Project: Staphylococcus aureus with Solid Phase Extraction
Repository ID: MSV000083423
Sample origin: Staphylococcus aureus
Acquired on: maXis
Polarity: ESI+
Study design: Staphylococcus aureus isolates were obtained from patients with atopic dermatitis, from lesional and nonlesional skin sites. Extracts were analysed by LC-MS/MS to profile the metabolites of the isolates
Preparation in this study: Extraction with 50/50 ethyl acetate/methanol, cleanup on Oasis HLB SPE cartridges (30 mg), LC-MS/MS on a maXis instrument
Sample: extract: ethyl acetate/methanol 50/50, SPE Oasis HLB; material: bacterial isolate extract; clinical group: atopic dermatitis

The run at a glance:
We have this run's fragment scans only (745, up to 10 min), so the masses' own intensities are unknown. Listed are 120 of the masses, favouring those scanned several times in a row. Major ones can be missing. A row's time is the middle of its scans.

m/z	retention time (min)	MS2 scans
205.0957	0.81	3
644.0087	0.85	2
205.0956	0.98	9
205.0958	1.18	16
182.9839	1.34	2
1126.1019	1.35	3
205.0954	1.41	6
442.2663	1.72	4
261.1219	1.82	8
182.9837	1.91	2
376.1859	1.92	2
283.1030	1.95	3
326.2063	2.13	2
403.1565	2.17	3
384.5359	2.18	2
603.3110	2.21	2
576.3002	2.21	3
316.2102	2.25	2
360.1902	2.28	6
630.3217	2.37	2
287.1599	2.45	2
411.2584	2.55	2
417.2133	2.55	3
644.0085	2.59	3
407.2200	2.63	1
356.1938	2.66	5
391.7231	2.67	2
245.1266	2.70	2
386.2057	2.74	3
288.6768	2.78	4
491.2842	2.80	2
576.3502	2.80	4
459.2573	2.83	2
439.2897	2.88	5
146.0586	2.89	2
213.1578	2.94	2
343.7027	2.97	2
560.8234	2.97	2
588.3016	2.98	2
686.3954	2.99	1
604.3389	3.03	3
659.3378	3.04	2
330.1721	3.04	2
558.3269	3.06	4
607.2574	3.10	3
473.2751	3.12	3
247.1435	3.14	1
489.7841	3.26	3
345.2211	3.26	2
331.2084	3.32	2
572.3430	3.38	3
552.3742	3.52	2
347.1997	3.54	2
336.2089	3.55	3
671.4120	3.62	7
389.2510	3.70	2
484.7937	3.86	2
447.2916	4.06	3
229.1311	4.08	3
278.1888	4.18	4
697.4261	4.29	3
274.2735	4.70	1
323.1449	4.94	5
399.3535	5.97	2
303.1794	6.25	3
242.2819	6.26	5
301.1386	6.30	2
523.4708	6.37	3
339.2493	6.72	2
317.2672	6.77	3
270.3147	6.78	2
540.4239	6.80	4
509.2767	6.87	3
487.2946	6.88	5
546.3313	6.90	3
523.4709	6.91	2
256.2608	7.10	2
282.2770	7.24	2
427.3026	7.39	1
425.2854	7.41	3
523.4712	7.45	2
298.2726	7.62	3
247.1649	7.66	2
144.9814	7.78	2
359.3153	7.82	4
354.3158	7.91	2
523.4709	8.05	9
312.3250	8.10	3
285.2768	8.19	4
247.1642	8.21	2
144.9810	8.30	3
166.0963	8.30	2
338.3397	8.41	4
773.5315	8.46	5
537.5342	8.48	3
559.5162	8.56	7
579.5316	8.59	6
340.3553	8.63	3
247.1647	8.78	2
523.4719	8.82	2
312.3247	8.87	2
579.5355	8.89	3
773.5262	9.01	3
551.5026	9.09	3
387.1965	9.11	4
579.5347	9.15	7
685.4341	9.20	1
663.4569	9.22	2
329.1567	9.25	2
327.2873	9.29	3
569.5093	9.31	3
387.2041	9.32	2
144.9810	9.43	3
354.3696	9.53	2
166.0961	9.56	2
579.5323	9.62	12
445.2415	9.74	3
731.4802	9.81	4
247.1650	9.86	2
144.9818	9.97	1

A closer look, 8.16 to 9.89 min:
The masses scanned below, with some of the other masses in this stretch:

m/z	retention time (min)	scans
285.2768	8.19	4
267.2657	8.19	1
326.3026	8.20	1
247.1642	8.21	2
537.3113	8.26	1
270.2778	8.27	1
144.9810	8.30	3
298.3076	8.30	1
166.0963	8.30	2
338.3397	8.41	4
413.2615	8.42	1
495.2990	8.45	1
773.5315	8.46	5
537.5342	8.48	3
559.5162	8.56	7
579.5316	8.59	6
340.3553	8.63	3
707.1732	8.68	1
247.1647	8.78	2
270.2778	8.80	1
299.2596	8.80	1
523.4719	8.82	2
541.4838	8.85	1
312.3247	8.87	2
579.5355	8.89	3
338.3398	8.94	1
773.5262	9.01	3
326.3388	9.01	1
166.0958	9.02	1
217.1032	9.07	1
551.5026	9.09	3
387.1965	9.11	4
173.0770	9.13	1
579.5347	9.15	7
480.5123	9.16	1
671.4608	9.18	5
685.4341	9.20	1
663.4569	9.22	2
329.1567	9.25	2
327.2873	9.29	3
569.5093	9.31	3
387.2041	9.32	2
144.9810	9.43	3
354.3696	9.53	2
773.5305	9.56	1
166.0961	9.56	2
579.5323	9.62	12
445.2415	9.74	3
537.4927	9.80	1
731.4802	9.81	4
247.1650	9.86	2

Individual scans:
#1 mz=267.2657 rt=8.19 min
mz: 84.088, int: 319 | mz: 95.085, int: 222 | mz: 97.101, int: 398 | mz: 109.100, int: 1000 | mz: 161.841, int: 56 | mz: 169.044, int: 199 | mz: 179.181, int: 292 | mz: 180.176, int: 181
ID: Best ion formula, uncertain: C18H35O+. (p = 0.77).
Peak assignments: 179.181 = C13H23+ loss of C5H12O; 109.100 = C8H13+ loss of C10H22O; 97.101 = C7H13+ loss of C11H22O; 95.085 = C7H11+ loss of C11H24O

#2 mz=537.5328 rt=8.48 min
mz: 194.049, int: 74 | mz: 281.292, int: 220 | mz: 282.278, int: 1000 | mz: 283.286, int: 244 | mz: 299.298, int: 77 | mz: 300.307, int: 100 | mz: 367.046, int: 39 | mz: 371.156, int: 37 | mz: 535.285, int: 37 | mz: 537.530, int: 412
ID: [M+H]+ of C34H68N2O2; a weak lead is N-[2-(hexadecanoylamino)ethyl]hexadecanamide, CCCCCCCCCCCCCCCC(=O)NCCNC(=O)CCCCCCCCCCCCCCC or something close to it. (p = 0.66). Likely class: Fatty Acyls.
Peak assignments: 537.530 = precursor; 282.278 = C18H36NO+; 281.292 = C18H37N2+

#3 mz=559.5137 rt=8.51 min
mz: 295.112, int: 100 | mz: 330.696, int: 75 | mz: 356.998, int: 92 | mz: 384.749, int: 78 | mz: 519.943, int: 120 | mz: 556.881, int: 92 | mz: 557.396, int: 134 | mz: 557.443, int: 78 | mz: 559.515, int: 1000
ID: Elutes with scan 2, and together they fit one molecule, C34H68N2O2, as [M+H]+ there and [M+Na]+ here. That would make the ion C34H68N2NaO2+.

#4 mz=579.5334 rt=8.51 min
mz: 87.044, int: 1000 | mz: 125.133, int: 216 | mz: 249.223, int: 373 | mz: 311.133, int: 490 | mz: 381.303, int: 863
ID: Fragments with one fitting formula: 125.133 C9H17+, 87.044 C4H7O2+. No formula scored well. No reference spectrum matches.

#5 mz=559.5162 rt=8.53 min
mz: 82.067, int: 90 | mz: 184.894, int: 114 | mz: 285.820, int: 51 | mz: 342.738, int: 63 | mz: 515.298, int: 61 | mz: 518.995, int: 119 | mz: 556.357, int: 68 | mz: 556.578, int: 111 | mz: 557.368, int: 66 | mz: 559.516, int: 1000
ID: Comes out with scan 2, and together they fit one molecule, C34H68N2O2, as [M+H]+ there and [M+Na]+ here. That would make the ion C34H68N2NaO2+.

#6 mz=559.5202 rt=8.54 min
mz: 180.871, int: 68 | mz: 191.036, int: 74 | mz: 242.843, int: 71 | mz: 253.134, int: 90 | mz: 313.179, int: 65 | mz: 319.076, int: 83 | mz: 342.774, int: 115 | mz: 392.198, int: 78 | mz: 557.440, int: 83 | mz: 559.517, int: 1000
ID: Elutes with scan 2, and together they fit one molecule, C34H68N2O2, as [M+H]+ there and [M+Na]+ here. So this ion is probably C34H68N2NaO2+.

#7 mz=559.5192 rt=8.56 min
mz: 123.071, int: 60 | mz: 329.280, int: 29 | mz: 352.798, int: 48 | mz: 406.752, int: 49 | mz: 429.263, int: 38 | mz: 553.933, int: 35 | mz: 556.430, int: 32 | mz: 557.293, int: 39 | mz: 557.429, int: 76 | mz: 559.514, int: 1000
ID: Appears at about the same time as scan 2, and together they fit one molecule, C34H68N2O2, as [M+H]+ there and [M+Na]+ here. So this ion is probably C34H68N2NaO2+.

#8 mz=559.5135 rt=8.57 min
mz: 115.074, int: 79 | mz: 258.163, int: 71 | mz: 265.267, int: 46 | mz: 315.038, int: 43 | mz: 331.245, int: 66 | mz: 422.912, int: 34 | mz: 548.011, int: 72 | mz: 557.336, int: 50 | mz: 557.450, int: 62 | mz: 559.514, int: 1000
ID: Comes out with scan 2, and the two masses fit one molecule, C34H68N2O2, as [M+H]+ there and [M+Na]+ here. The ion is then C34H68N2NaO2+.

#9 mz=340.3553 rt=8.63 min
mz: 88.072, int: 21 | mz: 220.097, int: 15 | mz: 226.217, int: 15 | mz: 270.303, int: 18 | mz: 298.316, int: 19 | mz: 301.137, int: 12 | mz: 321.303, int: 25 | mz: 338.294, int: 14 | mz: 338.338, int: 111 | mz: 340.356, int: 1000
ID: The ion is C22H46NO+. This scan alone may not settle the call.

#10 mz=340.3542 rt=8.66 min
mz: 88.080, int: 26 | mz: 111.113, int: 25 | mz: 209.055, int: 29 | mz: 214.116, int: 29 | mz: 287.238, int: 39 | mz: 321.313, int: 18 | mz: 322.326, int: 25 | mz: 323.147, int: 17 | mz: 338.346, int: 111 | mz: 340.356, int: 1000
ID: The ion is C22H46NO+. This scan alone may not settle the call.

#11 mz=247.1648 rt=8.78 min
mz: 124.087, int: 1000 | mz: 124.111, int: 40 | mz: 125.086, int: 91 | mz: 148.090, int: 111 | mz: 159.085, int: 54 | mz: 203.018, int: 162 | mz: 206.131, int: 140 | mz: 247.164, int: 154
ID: Best ion formula, uncertain: C12H19N6+. This scan alone may not settle the call. (p = 0.89).
Peak assignments: 247.164 = precursor; 124.087 = C6H10N3+ loss of C6H9N3

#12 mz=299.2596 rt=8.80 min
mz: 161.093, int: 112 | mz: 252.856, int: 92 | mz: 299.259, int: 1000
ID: Best ion formula, uncertain: C18H35O3+. This scan alone may not settle the call.

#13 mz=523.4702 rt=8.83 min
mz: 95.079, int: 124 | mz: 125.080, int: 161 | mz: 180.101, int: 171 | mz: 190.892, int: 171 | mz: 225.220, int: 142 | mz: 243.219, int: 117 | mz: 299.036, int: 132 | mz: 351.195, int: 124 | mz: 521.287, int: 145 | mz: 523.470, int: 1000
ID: Best ion formula, uncertain: C33H63O4+. This ion alone may not settle the call.

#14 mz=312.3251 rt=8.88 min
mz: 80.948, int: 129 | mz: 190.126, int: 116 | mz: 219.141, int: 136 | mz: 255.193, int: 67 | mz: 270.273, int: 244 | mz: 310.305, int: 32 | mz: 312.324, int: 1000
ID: Best ion formula, uncertain: C20H42NO+. This scan alone may not settle the call.

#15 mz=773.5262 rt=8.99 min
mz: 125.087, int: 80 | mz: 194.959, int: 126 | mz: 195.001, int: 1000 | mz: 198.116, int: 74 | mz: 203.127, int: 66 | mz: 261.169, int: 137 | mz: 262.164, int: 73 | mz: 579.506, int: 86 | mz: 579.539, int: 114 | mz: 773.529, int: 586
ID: Best ion formula, uncertain: C40H79NaO10P+. (p = 0.64). Likely class: Glycerophospholipids.
Peak assignments: 773.529 = precursor; 579.539 = C37H71O4+ loss of C3H8NaO6P; 261.169 = C13H25O5+; 203.127 = C10H19O4+; 195.001 = C3H9NaO6P+

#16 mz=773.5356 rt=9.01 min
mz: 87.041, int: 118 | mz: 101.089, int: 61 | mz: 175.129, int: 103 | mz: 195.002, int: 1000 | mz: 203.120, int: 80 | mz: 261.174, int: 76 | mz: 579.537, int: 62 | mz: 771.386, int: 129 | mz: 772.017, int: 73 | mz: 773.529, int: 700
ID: Best ion formula, uncertain: C40H79NaO10P+.
Peak assignments: 773.529 = precursor; 579.537 = C37H71O4+ loss of C3H8NaO6P; 195.002 = C3H9NaO6P+

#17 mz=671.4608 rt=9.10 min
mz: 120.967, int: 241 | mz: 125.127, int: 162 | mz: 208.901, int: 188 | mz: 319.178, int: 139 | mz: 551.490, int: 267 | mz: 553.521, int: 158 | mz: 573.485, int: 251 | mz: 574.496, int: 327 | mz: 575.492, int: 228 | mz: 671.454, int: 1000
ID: Probably PA 34:3, C37H67O8P, as [M+H]+. (p = 0.76).
Peak assignments: 573.485 = C37H65O4+ loss of H3PO4; 120.967 = C2H2O4P+

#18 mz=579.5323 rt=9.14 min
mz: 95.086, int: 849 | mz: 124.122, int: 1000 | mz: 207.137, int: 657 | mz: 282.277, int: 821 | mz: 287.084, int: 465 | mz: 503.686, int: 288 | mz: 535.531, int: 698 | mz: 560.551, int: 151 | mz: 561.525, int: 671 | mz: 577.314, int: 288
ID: Mass differences fit H2O to 561.525. Fragments with one fitting formula: 95.086 C7H11+. No formula scored well. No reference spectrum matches.

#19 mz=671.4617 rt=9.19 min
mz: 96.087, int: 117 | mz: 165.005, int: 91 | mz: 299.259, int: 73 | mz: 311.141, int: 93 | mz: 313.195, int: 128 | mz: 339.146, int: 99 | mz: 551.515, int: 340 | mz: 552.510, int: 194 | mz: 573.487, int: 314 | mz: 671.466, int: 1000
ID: Best ion formula, uncertain: C37H68O8P+.

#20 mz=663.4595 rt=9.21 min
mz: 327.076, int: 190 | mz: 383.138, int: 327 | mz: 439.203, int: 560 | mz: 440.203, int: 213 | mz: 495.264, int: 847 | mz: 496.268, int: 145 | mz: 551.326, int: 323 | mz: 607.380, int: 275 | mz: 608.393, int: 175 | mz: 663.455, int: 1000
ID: [M+H]+ of C42H63O4P; best candidate, uncertain: Tris(2,4-di-tert-butylphenyl)phosphate, CC(C)(C)c1ccc(OP(=O)(Oc2ccc(C(C)(C)C)cc2C(C)(C)C)Oc2ccc(C(C)(C)C)cc2C(C)(C)C)c(C(C)(C)C)c1. (p = 0.61). Likely class: Organic phosphoric acids and derivatives.
Candidates for C42H63O4P [M+H]+, with the chance of each: Tris(2,4-di-tert-butylphenyl)phosphate, CC(C)(C)c1ccc(OP(=O)(Oc2ccc(C(C)(C)C)cc2C(C)(C)C)Oc2ccc(C(C)(C)C)cc2C(C)(C)C)c(C(C)(C)C)c1 61%; none of these 39%
Peak assignments: 663.455 = precursor; 551.326 = C34H48O4P+ loss of C8H16; 495.264 = C30H40O4P+ loss of C12H24; 439.203 = C26H32O4P+; 383.138 = C22H24O4P+

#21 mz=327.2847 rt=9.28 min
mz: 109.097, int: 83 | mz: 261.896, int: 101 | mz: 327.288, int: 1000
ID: Best ion formula, uncertain: C20H39O3+. May be an in-source fragment.

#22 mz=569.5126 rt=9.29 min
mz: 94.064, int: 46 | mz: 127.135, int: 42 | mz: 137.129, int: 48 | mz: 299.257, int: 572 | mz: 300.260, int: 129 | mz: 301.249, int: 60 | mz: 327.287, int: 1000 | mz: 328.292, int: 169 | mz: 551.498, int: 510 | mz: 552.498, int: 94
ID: Best ion formula, uncertain: C35H69O5+.
Peak assignments: 551.498 = C35H67O4+ loss of H2O; 327.287 = C20H39O3+; 301.249 = C21H33O+; 299.257 = C18H35O3+

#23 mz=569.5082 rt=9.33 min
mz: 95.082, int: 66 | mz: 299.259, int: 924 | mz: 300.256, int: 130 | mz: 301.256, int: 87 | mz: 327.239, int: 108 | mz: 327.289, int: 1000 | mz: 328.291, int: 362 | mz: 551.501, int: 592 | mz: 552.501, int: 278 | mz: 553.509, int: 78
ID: Likely formula C35H68O5 ([M+H]+, ion C35H69O5+). This scan alone may not settle the call. (p = 0.71).
Peak assignments: 551.501 = C35H67O4+ loss of H2O; 327.289 = C20H39O3+; 299.259 = C18H35O3+

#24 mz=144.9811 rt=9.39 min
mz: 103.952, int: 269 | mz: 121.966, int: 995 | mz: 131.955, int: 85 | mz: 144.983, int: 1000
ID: Likely iron adduct ion: FeC3H7NO2+. (p = 0.95)

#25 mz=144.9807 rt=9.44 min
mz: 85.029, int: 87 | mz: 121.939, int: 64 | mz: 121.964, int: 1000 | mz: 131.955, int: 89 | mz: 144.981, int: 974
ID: Likely iron adduct ion: FeC3H7NO2+. This scan alone may not settle the call. (p = 0.93)

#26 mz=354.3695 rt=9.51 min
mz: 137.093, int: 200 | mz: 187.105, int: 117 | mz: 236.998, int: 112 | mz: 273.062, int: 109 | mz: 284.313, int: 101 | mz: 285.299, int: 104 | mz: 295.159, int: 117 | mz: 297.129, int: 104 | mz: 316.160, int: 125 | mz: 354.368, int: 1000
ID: Best ion formula, uncertain: C23H48NO+. This scan alone may not settle the call.

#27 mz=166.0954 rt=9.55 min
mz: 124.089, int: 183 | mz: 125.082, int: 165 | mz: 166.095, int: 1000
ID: Best ion formula, uncertain: C8H12N3O+. This scan alone may not settle the call.

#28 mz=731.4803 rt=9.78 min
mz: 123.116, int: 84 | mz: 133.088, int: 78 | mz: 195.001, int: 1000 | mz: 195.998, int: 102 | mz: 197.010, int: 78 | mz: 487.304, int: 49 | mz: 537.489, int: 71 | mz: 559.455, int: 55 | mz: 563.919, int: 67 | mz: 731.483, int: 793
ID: Best ion formula, uncertain: C37H73NaO10P+.
Peak assignments: 731.483 = precursor; 487.304 = C22H48O9P+; 195.001 = C3H9NaO6P+; 123.116 = C9H15+

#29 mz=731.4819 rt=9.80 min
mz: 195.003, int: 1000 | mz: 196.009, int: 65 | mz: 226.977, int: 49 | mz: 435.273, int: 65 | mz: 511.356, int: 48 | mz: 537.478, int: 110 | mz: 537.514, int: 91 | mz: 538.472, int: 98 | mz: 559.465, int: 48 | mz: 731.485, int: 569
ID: Best ion formula, uncertain: C37H73NaO10P+.

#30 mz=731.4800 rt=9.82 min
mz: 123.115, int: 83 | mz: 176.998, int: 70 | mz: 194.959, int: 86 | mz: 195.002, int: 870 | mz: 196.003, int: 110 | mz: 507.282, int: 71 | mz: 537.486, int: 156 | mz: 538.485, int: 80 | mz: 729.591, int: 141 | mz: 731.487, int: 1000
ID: Likely formula C37H73O10P ([M+Na]+, ion C37H73NaO10P+). (p = 0.79)

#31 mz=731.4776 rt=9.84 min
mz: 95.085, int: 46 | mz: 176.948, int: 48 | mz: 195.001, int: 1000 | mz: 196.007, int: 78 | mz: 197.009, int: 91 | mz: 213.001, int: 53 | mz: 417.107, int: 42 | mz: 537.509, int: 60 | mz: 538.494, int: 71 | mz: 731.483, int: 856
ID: Likely formula C37H73O10P ([M+Na]+, ion C37H73NaO10P+). (p = 0.79).
Peak assignments: 731.483 = precursor; 195.001 = C3H9NaO6P+; 95.085 = C7H11+

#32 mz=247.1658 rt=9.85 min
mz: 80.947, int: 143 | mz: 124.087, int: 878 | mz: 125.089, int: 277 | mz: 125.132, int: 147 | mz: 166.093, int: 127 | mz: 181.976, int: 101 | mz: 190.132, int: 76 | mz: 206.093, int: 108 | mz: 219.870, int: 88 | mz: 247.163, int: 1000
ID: The ion is C12H19N6+. This scan alone may not settle the call. (p = 0.93).
Peak assignments: 247.163 = precursor; 190.132 = C11H16N3+ loss of CH3N3; 124.087 = C6H10N3+ loss of C6H9N3

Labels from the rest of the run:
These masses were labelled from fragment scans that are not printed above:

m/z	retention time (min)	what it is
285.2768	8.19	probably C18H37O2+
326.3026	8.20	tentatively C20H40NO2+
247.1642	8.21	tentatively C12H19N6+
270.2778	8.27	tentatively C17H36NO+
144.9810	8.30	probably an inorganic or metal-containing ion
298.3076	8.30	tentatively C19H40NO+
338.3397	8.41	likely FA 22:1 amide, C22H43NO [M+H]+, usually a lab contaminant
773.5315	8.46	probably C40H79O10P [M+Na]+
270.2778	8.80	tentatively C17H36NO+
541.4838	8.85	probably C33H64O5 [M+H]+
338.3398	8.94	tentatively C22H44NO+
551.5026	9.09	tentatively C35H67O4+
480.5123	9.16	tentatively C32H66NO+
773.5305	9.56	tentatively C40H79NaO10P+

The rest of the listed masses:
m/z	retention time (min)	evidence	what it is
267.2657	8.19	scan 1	tentatively C18H35O+
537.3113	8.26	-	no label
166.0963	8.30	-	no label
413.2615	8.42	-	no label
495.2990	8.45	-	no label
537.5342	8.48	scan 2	tentatively N-[2-(hexadecanoylamino)ethyl]hexadecanamide or an isomer, C34H68N2O2 [M+H]+, usually a lab contaminant
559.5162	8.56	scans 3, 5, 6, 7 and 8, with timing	probably [M+Na]+ of the molecule that gives 537.5342 (tentatively N-[2-(hexadecanoylamino)ethyl]hexadecanamide or an isomer), usually a lab contaminant
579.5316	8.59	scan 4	no label
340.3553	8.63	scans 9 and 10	probably C22H46NO+
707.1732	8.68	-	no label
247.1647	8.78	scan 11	tentatively C12H19N6+
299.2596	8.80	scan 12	tentatively C18H35O3+
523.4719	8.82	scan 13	tentatively C33H63O4+
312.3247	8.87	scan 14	tentatively C20H42NO+
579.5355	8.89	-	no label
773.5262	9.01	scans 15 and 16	tentatively C40H79NaO10P+
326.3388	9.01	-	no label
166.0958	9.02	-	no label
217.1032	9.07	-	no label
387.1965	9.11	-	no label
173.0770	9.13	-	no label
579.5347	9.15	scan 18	no label
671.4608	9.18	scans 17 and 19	likely PA 34:3, C37H67O8P [M+H]+
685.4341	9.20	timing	probably [M+Na]+ of the molecule that gives 663.4569 (tentatively Tris(2,4-di-tert-butylphenyl)phosphate), usually a lab contaminant
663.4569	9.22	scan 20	tentatively Tris(2,4-di-tert-butylphenyl)phosphate, C42H63O4P [M+H]+, usually a lab contaminant
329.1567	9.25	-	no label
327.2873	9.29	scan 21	tentatively C20H39O3+
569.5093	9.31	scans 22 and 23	probably C35H68O5 [M+H]+
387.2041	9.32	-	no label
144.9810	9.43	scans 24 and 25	probably an iron adduct ion
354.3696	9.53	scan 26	tentatively C23H48NO+
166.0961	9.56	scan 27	tentatively C8H12N3O+
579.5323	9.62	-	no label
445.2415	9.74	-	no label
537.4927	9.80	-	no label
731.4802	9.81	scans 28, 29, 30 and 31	probably C37H73O10P [M+Na]+
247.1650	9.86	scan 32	probably C12H19N6+

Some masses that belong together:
- At 8.48 min, 2 masses probably come from one molecule, tentatively N-[2-(hexadecanoylamino)ethyl]hexadecanamide or an isomer (C34H68N2O2), usually a lab contaminant: 537.5342 [M+H]+ and 559.5162 [M+Na]+.
- At 9.22 min, 2 masses probably come from one molecule, tentatively Tris(2,4-di-tert-butylphenyl)phosphate (C42H63O4P), usually a lab contaminant: 663.4569 [M+H]+ and 685.4341 [M+Na]+.